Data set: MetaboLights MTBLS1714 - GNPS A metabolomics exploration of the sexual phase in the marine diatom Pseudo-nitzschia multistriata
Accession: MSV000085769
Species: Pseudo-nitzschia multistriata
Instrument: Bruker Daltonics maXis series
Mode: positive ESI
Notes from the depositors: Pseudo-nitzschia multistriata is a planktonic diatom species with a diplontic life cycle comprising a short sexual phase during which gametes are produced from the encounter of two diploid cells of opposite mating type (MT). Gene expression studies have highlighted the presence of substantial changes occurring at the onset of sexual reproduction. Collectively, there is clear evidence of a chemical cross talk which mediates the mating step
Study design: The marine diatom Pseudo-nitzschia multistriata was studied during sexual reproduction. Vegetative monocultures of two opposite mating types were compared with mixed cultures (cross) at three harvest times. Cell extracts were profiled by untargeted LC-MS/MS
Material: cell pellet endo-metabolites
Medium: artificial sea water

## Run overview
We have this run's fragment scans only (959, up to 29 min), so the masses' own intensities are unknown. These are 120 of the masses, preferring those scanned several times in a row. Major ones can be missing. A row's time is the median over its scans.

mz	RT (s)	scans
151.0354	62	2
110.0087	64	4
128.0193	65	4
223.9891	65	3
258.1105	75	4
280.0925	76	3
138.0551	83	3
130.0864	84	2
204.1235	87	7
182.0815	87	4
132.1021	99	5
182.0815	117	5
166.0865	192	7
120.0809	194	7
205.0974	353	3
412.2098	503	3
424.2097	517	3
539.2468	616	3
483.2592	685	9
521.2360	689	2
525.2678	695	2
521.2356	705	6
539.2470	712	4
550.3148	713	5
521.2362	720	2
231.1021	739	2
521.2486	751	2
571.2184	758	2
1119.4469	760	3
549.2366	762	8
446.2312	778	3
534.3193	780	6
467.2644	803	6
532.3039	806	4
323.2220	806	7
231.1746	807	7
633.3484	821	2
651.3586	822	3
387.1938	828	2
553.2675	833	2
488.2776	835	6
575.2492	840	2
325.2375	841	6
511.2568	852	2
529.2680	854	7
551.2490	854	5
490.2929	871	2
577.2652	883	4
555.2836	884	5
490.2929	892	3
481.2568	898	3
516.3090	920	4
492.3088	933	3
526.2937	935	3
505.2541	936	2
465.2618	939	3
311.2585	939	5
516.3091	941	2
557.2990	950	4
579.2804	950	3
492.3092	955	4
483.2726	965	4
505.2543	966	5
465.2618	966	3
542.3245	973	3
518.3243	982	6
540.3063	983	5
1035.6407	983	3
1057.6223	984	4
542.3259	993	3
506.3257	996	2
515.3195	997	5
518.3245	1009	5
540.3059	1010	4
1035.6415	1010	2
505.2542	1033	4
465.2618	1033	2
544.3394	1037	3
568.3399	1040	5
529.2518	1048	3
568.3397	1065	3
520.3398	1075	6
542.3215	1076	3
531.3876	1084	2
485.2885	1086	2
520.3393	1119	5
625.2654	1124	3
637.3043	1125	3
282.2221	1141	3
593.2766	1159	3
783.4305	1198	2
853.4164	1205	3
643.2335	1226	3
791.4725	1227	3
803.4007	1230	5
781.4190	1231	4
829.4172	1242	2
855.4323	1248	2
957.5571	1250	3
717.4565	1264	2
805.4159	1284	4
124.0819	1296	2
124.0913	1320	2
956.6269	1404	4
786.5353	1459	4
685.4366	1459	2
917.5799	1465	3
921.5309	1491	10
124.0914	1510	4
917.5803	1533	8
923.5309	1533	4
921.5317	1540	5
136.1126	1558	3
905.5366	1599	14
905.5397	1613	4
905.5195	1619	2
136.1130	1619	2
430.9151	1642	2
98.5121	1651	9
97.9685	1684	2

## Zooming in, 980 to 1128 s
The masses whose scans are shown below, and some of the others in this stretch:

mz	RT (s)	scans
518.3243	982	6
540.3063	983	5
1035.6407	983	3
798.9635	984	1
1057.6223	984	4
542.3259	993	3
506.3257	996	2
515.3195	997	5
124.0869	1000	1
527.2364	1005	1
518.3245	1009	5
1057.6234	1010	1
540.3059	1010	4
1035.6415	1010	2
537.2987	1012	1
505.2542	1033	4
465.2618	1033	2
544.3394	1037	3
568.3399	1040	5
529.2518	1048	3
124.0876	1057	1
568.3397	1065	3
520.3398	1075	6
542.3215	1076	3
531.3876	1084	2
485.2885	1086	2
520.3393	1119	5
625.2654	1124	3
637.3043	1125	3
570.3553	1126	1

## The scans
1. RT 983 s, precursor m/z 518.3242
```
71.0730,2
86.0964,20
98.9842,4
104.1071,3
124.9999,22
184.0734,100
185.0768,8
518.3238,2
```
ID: [M+H]+ of LPC 18:3, C26H48NO7P (rule-based lipid annotation).
Peak formulas, by exact mass:
- 86.0964 C5H12N+
- 124.9999 C2H6O4P+
- 184.0734 C5H15NO4P+
- 518.3238 precursor

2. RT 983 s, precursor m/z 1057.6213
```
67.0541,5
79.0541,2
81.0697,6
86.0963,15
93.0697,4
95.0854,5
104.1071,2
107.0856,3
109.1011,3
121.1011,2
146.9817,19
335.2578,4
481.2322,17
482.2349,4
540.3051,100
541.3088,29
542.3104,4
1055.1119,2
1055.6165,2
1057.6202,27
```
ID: Appears at about the same time as scan 1, and the two masses fit one molecule, C26H48NO7P, as [M+H]+ there and [2M+Na]+ here. The ion is then C52H96N2NaO14P2+.

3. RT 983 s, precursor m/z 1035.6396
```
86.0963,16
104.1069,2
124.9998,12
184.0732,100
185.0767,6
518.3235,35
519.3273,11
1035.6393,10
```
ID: Elutes with scan 1, and together they fit one molecule, C26H48NO7P, as [M+H]+ there and [2M+H]+ here. A weak lead: LPC 18:3, C26H48NO7P, [2M+H]+. This ion alone may not settle the call. (p = 0.68).
Peak formulas, by exact mass:
- 86.0963 C5H12N+
- 124.9998 C2H6O4P+
- 184.0732 C5H15NO4P+
- 518.3235 C26H49NO7P+
- 1035.6393 precursor

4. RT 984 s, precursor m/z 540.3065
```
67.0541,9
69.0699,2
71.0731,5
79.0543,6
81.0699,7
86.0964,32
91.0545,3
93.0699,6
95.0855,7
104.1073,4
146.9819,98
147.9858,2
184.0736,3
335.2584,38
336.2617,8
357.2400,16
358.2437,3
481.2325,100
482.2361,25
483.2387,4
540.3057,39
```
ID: Appears at about the same time as scan 1, and the two masses fit one molecule, C26H48NO7P, as [M+H]+ there and [M+Na]+ here. A weak lead: LPC 18:3, C26H48NO7P, [M+Na]+. (p = 0.63).
Peak formulas, by exact mass:
- 67.0541 C5H7+
- 79.0543 C6H7+
- 81.0699 C6H9+
- 86.0964 C5H12N+
- 93.0699 C7H9+
- 95.0855 C7H11+
- 146.9819 C2H5NaO4P+
- 335.2584 C21H35O3+
- 481.2325 C23H39NaO7P+ (C3H9N lost)
- 540.3057 precursor

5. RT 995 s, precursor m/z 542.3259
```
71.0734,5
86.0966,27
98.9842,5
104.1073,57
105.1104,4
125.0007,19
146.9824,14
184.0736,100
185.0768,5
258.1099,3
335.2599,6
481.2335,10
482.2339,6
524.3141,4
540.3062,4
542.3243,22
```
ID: Probably LPC 20:5, C28H48NO7P, as [M+H]+. (p = 0.81).
Peak formulas, by exact mass:
- 86.0966 C5H12N+
- 98.9842 H4O4P+
- 104.1073 C5H14NO+
- 125.0007 C2H6O4P+
- 184.0736 C5H15NO4P+
- 335.2599 C21H35O3+
- 524.3141 C28H47NO6P+ (H2O lost)
- 542.3243 precursor

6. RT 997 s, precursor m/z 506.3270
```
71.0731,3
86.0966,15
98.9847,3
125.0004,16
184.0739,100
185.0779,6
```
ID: Likely formula C25H48NO7P ([M+H]+, ion C25H49NO7P+). (p = 0.94). Likely class: Glycerophospholipids.
Peak formulas, by exact mass:
- 86.0966 C5H12N+
- 125.0004 C2H6O4P+
- 184.0739 C5H15NO4P+

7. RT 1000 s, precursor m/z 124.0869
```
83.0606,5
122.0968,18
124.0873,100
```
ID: Best ion formula, uncertain: C6H10N3+.

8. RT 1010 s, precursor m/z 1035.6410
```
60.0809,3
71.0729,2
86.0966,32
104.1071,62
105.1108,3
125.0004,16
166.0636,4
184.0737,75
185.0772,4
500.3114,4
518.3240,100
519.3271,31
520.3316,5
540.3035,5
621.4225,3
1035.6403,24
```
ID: Probably LPC 18:3, C26H48NO7P, as [2M+H]+. This ion alone may not settle the call. (p = 0.83).
Peak formulas, by exact mass:
- 86.0966 C5H12N+
- 104.1071 C5H14NO+
- 125.0004 C2H6O4P+
- 184.0737 C5H15NO4P+
- 518.3240 C26H49NO7P+
- 1035.6403 precursor

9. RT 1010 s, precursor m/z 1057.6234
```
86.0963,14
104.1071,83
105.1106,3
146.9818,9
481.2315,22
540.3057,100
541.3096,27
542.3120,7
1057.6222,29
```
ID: Comes out with scan 8, and together they fit one molecule, C26H48NO7P, as [2M+H]+ there and [2M+Na]+ here. That would make the ion C52H96N2NaO14P2+.

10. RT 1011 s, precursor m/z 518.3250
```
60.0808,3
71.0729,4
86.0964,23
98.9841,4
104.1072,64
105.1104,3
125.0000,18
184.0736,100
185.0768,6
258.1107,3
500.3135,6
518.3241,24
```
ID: Elutes with scan 8, and together they fit one molecule, C26H48NO7P, as [2M+H]+ there and [M+H]+ here. Lipid: LPC 18:3 (C26H48NO7P, [M+H]+).
Peak formulas, by exact mass:
- 86.0964 C5H12N+
- 98.9841 H4O4P+
- 104.1072 C5H14NO+
- 125.0000 C2H6O4P+
- 184.0736 C5H15NO4P+
- 500.3135 C26H47NO6P+ (H2O lost)
- 518.3241 precursor

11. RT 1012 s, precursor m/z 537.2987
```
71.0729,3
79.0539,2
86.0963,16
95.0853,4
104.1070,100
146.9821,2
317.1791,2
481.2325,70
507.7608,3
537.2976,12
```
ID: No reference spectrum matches. No formula scored well. By mass alone: 104.1070 C5H14NO+, 86.0963 C5H12N+.

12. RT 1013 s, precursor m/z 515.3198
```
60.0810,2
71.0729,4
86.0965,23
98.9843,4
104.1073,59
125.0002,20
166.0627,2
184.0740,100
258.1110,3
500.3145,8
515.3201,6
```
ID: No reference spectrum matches. No formula scored well. By mass alone: 104.1073 C5H14NO+, 86.0965 C5H12N+.

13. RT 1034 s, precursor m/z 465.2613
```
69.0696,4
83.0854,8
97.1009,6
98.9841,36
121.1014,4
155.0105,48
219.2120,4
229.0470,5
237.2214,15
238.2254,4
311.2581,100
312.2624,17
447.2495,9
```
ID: A weak lead: LPG 16:1, C22H43O9P, [M+H-H2O]+. (p = 0.60).
Peak formulas, by exact mass:
- 83.0854 C6H11+
- 97.1009 C7H13+
- 98.9841 H4O4P+
- 155.0105 C3H8O5P+
- 219.2120 C16H27+
- 229.0470 C6H14O7P+
- 237.2214 C16H29O+
- 311.2581 C19H35O3+ (C3H7O5P lost)
- 447.2495 C22H40O7P+ (H2O lost)

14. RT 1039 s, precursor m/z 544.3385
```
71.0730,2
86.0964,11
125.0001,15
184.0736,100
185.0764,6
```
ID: A weak lead: LPC 20:4, C28H50NO7P, [M+H]+. (p = 0.53).
Peak formulas, by exact mass:
- 86.0964 C5H12N+
- 125.0001 C2H6O4P+
- 184.0736 C5H15NO4P+

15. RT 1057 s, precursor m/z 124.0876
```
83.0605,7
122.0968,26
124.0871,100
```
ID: Best ion formula, uncertain: C6H10N3+.

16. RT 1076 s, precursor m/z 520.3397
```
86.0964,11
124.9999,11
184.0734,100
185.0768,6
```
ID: Probably LPC 18:2, C26H50NO7P, as [M+H]+. (p = 0.84).
Peak formulas, by exact mass:
- 86.0964 C5H12N+
- 124.9999 C2H6O4P+
- 184.0734 C5H15NO4P+

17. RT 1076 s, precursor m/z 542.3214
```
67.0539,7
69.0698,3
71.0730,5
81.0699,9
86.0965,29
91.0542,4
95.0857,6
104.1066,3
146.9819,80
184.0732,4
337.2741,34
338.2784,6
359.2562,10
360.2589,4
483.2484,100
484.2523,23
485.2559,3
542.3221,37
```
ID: Elutes with scan 16, and the two masses fit one molecule, C26H50NO7P, as [M+H]+ there and [M+Na]+ here. The ion is then C26H50NNaO7P+.
Peak formulas, by exact mass:
- 67.0539 C5H7+
- 81.0699 C6H9+
- 86.0965 C5H12N+
- 95.0857 C7H11+
- 146.9819 C2H5NaO4P+
- 337.2741 C21H37O3+
- 359.2562 C21H36NaO3+ (C5H14NO4P lost)
- 483.2484 C23H41NaO7P+ (C3H9N lost)
- 542.3221 precursor

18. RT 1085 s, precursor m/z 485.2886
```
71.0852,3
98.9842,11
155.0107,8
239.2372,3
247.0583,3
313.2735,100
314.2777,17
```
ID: Probably LPG 16:0, C22H45O9P, as [M+H]+. (p = 0.89).
Peak formulas, by exact mass:
- 98.9842 H4O4P+
- 155.0107 C3H8O5P+
- 313.2735 C19H37O3+ (C3H9O6P lost)

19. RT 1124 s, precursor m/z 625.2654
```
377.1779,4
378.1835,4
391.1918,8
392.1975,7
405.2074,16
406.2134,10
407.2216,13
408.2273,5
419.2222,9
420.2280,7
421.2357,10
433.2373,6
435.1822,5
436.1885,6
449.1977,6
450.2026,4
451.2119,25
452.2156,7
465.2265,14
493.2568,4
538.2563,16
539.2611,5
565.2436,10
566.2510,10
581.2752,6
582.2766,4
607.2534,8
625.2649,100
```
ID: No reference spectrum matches. Tentative formulas, best first: C35H37N4O7+, score 0.10. Precursor loses H2O to 607.2534, CO2 to 581.2752, C2H4O2 to 565.2436.

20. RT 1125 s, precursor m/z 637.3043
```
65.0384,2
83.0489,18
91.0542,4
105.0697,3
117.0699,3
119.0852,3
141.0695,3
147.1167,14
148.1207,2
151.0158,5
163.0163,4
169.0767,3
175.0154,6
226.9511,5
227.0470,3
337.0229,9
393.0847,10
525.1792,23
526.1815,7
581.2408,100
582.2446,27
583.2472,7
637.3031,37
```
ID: Best ion formula, uncertain: C33H51O8P2+. (p = 0.70).
Peak formulas, by exact mass:
- 83.0489 C5H7O+
- 91.0542 C7H7+
- 147.1167 C11H15+
- 151.0158 C4H8O4P+
- 175.0154 C6H8O4P+
- 226.9511 C4H5O7P2+
- 337.0229 C11H15O8P2+
- 393.0847 C15H23O8P2+
- 525.1792 C25H35O8P2+ (C8H16 lost)
- 581.2408 C29H43O8P2+ (C4H8 lost)
- 637.3031 precursor
Ranked candidates for C33H50O8P2 [M+H]+:
- CC(C)(C)c1ccc(OP2(=O)OCC3(CO2)COP(=O)(Oc2ccc(C(C)(C)C)cc2C(C)(C)C)OC3)c(C(C)(C)C)c1: 0.48
- other: 0.52

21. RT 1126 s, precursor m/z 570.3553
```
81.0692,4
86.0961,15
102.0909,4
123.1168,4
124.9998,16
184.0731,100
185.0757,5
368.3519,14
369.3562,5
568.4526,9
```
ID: Ion formula C30H53NO7P+; adduct and structure open. (p = 1.00). Likely class: Glycerophospholipids.
Peak formulas, by exact mass:
- 86.0961 C5H12N+
- 102.0909 C5H12NO+
- 124.9998 C2H6O4P+
- 184.0731 C5H15NO4P+
- 368.3519 C23H46NO2+

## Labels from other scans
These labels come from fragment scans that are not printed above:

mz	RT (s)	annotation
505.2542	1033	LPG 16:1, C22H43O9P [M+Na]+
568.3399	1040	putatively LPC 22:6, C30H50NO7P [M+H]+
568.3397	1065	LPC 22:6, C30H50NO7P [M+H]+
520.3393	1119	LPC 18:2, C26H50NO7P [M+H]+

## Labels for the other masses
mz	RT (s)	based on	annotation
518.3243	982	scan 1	LPC 18:3, C26H48NO7P [M+H]+
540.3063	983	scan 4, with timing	probably [M+Na]+ of the molecule that gives 518.3243 (LPC 18:3)
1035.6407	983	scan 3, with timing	probably [2M+H]+ of the molecule that gives 518.3243 (LPC 18:3)
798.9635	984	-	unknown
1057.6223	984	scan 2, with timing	probably [2M+Na]+ of the molecule that gives 518.3243 (LPC 18:3)
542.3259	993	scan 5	likely LPC 20:5, C28H48NO7P [M+H]+
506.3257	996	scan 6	probably C25H48NO7P [M+H]+
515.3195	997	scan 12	unknown
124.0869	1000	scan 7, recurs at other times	tentatively C6H10N3+ (perhaps background, or a peak's tail)
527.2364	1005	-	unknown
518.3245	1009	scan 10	LPC 18:3, C26H48NO7P [M+H]+
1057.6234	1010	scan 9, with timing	probably [2M+Na]+ of the molecule that gives 518.3245 (LPC 18:3)
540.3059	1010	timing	probably [M+Na]+ of the molecule that gives 518.3245 (LPC 18:3)
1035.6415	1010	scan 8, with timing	probably [2M+H]+ of the molecule that gives 518.3245 (LPC 18:3)
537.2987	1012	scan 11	unknown
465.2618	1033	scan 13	tentatively LPG 16:1, C22H43O9P [M+H-H2O]+
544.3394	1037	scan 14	tentatively LPC 20:4, C28H50NO7P [M+H]+
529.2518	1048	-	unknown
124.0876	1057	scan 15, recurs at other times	tentatively C6H10N3+ (perhaps background, or a peak's tail)
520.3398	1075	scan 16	likely LPC 18:2, C26H50NO7P [M+H]+
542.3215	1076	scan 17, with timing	probably [M+Na]+ of the molecule that gives 520.3398 (likely LPC 18:2)
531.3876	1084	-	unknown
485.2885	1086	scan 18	likely LPG 16:0, C22H45O9P [M+H]+
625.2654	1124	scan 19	unknown
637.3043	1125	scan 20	tentatively C33H51O8P2+
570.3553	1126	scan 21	C30H53NO7P+

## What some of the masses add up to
- At 982 s, 4 masses probably come from one molecule, LPC 18:3 (C26H48NO7P): 518.3243 [M+H]+, 540.3063 [M+Na]+, 1035.6407 [2M+H]+ and 1057.6223 [2M+Na]+.
- At 1009 s, 4 masses probably come from one molecule, LPC 18:3 (C26H48NO7P): 518.3245 [M+H]+, 540.3059 [M+Na]+, 1035.6415 [2M+H]+ and 1057.6234 [2M+Na]+.
- At 1075 s, 2 masses probably come from one molecule, likely LPC 18:2 (C26H50NO7P): 520.3398 [M+H]+ and 542.3215 [M+Na]+.